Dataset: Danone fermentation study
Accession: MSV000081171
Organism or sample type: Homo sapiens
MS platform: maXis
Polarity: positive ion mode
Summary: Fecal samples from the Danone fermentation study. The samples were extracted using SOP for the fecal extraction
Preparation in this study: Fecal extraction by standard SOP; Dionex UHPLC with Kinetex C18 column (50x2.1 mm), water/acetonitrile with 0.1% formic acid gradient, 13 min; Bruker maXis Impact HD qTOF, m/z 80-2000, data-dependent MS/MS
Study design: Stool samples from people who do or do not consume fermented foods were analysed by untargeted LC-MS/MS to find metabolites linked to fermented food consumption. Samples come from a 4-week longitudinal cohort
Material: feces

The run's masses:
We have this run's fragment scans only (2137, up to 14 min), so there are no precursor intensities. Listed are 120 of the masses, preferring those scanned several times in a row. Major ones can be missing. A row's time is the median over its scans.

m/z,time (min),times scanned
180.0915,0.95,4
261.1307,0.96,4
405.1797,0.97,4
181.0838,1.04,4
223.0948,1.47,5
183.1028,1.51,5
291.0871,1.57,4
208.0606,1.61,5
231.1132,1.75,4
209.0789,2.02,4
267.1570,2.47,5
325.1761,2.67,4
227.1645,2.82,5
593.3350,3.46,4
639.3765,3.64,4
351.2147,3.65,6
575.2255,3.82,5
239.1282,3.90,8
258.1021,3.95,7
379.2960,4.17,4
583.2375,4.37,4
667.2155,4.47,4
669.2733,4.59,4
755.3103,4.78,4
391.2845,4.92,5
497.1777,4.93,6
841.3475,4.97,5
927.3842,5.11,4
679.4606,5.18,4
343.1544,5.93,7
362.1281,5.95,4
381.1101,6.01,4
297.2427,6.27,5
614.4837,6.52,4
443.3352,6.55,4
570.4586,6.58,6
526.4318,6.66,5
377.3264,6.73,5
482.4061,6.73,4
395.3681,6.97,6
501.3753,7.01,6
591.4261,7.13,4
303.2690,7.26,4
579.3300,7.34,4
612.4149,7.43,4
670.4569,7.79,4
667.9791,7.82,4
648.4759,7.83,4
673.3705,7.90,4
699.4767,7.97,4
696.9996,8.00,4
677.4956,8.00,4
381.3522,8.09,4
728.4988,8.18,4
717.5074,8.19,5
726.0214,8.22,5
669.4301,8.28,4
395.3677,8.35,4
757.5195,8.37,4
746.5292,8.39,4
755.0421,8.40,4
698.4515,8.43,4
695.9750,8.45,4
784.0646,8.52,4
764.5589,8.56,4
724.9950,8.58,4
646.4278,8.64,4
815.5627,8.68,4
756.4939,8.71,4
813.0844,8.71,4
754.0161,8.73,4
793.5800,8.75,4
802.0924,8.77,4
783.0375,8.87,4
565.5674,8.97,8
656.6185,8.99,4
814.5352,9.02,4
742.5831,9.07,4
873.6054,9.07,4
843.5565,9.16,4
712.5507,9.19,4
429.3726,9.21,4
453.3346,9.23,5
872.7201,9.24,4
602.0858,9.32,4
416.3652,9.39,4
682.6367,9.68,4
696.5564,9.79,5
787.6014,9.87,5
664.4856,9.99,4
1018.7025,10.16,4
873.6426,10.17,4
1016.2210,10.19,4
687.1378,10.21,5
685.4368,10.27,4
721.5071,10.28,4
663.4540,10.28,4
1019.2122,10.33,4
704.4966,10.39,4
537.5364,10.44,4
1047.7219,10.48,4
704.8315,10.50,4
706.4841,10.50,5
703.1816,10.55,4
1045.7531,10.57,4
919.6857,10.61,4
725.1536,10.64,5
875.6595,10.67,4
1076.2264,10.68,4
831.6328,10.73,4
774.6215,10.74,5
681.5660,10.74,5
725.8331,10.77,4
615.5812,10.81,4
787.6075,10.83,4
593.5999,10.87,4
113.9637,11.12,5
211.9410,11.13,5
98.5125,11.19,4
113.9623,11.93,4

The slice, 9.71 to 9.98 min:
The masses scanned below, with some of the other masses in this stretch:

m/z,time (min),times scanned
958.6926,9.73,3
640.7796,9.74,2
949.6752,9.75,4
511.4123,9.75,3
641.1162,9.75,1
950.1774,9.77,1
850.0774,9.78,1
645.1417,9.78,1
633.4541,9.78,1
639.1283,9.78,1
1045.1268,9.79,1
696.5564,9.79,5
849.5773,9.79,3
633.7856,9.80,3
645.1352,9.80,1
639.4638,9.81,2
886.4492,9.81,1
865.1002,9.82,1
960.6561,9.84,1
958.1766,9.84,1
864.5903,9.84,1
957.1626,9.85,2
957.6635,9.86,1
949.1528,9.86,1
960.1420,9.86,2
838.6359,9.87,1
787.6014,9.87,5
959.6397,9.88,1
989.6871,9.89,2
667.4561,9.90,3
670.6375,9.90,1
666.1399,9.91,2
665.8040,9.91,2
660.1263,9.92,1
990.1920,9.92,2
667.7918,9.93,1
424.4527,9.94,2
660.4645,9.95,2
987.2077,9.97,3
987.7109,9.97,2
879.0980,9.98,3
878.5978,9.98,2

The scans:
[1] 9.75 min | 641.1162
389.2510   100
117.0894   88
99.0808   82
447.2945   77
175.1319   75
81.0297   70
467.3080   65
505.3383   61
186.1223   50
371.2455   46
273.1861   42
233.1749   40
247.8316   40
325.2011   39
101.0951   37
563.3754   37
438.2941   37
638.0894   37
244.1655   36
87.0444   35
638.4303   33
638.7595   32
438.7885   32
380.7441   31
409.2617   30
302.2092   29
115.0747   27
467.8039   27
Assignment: Best ion formula, uncertain: C30H25O16+. A better scan would help confirm this. Some main peaks are unassigned, so the spectrum may be mixed.

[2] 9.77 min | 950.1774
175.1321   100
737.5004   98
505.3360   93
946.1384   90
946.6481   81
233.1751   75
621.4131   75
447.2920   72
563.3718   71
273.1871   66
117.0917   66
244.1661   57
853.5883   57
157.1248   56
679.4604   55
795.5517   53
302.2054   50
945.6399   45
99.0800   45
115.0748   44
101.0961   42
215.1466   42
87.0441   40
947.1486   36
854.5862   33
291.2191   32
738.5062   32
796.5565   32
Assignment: Small ions: 117.0917 C6H13O2+, 101.0961 C6H13O+, 87.0441 C4H7O2+. No formula scored well. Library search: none.

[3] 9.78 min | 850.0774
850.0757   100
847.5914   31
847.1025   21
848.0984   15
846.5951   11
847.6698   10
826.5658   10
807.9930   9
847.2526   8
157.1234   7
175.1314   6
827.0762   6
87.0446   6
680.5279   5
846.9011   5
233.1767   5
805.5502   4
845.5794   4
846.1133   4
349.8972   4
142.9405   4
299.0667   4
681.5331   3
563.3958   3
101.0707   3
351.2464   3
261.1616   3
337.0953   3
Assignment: Small ions: 101.0707 C4H9N2O+, 87.0446 C4H7O2+. No formula scored well. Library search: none.

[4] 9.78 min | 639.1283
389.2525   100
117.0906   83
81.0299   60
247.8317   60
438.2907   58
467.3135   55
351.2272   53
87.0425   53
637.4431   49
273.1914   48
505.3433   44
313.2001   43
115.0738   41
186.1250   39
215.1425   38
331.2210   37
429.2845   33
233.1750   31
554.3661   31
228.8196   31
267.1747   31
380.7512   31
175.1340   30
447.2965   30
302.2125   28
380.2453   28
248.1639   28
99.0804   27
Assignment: Small ions: 99.0804 C6H11O+. No formula scored well. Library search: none.

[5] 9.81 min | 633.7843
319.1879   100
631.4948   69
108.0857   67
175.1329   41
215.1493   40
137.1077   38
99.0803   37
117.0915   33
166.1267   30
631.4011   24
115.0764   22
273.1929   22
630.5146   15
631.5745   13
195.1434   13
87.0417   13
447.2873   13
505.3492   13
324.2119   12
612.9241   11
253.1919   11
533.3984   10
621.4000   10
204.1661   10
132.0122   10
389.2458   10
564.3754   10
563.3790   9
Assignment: Small ions: 137.1077 C8H13N2+, 117.0915 C6H13O2+. No formula scored well. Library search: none.

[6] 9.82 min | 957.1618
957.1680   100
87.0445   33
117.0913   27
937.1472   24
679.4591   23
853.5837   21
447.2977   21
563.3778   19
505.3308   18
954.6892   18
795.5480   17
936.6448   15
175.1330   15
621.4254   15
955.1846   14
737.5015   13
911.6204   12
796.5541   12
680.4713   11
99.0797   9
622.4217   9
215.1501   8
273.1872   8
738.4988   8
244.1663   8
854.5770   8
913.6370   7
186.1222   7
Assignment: Small ions: 117.0913 C6H13O2+, 87.0445 C4H7O2+. No formula scored well. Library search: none.

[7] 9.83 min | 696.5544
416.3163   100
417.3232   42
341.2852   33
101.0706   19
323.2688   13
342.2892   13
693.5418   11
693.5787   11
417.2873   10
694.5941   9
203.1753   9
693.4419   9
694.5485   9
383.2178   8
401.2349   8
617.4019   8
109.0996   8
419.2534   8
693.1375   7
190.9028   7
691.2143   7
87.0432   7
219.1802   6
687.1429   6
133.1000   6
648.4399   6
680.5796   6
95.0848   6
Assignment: Best ion formula, uncertain: C44H74NO5+. A better scan would help confirm this. Estimated probability 0.87.
Peak assignments: 417.3232 = C26H43NO3+•; 417.2873 = C25H39NO4+•; 416.3163 = C26H42NO3+; 341.2852 = C24H37O+; 95.0848 = C7H11+; 87.0432 = C4H7O2+
Candidates for C44H73NO5 [M+H]+, with the chance of each: 17% CCCCCC=CCC=CCCCCCCCC(=O)OC1CCC2(C)C(CCC3C2CCC2(C)C(C(C)CCC(=O)NCC(=O)O)CCC32)C1; 83% other

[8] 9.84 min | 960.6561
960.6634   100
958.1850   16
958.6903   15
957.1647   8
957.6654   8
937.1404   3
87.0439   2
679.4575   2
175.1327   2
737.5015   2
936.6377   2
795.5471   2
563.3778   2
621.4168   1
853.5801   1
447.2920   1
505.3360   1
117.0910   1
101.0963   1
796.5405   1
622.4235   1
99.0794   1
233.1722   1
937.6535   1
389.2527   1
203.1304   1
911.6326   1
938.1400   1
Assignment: Small ions: 117.0910 C6H13O2+, 101.0963 C6H13O+, 87.0439 C4H7O2+. No formula scored well. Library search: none.

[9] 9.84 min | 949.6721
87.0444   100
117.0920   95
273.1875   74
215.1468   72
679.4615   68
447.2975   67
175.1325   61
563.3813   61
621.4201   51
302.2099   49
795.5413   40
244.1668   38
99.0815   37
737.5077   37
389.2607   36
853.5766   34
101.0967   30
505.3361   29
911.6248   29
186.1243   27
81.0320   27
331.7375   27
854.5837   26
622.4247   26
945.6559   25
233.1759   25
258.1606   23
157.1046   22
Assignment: Small ions: 101.0967 C6H13O+, 87.0444 C4H7O2+. No formula scored well. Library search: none.

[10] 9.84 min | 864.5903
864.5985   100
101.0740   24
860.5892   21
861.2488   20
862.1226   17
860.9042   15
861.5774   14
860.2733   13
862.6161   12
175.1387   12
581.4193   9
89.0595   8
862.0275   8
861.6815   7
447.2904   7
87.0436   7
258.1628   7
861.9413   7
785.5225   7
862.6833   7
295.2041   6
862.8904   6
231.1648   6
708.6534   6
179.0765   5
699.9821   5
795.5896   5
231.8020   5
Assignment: Small ions: 89.0595 C4H9O2+, 87.0436 C4H7O2+. Possible markers: 89.0595 (polyethylene glycol unit). No formula scored well. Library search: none.

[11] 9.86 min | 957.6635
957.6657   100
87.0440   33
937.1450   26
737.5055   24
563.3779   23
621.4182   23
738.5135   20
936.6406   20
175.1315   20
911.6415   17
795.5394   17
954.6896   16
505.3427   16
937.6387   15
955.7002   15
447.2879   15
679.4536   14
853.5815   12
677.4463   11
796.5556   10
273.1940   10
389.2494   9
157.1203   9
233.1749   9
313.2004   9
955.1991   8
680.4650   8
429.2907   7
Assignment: Small ions: 87.0440 C4H7O2+. No formula scored well. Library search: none.

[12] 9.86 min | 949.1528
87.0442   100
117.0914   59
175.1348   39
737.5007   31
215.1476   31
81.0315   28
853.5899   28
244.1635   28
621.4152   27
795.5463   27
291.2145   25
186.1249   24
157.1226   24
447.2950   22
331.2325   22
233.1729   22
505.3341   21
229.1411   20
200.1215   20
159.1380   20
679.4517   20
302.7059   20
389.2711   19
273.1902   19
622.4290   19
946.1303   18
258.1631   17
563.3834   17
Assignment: Small ions: 159.1380 C9H19O2+, 157.1226 C9H17O2+, 117.0914 C6H13O2+, 87.0442 C4H7O2+. No formula scored well. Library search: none.

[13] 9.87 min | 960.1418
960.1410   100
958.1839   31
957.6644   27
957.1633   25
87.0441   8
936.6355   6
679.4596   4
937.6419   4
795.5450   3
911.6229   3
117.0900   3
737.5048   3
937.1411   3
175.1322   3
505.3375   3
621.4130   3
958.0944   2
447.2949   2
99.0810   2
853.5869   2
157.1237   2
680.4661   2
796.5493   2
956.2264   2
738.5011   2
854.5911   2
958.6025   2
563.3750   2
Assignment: Small ions: 99.0810 C6H11O+, 87.0441 C4H7O2+. No formula scored well. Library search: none.

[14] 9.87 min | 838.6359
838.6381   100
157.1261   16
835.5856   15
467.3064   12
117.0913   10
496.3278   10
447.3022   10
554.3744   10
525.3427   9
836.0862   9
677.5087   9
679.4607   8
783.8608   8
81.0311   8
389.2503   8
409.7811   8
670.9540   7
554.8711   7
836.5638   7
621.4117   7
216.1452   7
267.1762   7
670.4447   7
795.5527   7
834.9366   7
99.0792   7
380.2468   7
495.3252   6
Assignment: Best ion formula, uncertain: C46H89NNaO10+. This ion alone may not settle the call.

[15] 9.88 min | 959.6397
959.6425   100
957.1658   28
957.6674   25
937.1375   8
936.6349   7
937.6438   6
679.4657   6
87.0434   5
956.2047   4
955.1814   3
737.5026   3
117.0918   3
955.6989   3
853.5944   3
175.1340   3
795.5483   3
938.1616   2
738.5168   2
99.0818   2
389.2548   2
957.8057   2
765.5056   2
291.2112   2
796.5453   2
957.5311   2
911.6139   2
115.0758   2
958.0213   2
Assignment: Small ions: 117.0918 C6H13O2+, 115.0758 C6H11O2+. No formula scored well. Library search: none.

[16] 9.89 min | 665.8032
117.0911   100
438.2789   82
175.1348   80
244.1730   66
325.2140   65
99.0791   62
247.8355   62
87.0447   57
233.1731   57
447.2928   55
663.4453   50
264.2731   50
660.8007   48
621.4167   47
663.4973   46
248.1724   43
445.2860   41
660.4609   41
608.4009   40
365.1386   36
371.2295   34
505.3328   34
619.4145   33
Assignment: Likely inorganic or metal-containing ion. A better scan would help confirm this. Estimated probability 0.78.

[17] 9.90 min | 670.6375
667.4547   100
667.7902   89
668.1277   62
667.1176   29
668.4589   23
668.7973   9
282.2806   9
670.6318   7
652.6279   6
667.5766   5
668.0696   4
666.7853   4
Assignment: Best ion formula, uncertain: C41H84NO5+. Some main peaks are unassigned, so the spectrum may be mixed.

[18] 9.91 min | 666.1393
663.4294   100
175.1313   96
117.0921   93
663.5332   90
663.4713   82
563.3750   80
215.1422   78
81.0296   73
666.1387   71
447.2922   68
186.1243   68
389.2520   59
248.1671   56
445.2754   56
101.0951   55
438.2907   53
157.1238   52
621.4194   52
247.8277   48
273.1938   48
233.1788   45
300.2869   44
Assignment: Likely inorganic or metal-containing ion. A better scan would help confirm this. Estimated probability 0.77.

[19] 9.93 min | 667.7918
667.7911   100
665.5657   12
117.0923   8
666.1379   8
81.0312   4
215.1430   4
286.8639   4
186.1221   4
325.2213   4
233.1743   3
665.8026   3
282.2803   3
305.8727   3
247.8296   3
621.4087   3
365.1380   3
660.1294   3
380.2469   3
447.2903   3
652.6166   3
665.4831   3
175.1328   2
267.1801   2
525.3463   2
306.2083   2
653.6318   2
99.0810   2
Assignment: Likely inorganic or metal-containing ion. A better scan would help confirm this. Estimated probability 0.78.

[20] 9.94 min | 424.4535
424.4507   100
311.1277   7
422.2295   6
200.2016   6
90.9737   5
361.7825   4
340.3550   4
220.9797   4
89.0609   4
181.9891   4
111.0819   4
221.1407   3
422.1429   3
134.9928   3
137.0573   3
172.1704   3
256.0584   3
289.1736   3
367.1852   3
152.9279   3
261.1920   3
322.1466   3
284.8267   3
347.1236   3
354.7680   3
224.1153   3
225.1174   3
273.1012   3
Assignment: Best ion formula, uncertain: C28H58NO+. A better scan would help confirm this.

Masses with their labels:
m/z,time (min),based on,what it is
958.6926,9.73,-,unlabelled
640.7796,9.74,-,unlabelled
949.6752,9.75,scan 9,unlabelled
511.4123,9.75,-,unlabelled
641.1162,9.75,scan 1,tentatively C30H25O16+ (the spectrum may be mixed)
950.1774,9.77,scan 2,unlabelled
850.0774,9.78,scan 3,unlabelled
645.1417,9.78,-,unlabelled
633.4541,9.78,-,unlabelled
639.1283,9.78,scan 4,unlabelled
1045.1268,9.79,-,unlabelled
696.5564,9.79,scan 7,tentatively C44H74NO5+
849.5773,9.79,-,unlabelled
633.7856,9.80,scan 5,unlabelled
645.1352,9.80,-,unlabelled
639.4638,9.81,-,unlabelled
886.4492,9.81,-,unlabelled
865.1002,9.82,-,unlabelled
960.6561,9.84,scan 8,unlabelled
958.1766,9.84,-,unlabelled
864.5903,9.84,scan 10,unlabelled
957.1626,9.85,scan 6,unlabelled
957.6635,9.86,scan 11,unlabelled
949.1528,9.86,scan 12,unlabelled
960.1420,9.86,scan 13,unlabelled
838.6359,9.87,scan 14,tentatively C46H89NNaO10+
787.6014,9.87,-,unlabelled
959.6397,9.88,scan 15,unlabelled
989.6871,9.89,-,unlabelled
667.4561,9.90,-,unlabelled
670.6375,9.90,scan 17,tentatively C41H84NO5+ (the spectrum may be mixed)
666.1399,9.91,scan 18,probably an inorganic or metal-containing ion
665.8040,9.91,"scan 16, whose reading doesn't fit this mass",unlabelled
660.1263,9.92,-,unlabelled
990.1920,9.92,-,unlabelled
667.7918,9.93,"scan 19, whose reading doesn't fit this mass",unlabelled
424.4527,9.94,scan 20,tentatively C28H58NO+
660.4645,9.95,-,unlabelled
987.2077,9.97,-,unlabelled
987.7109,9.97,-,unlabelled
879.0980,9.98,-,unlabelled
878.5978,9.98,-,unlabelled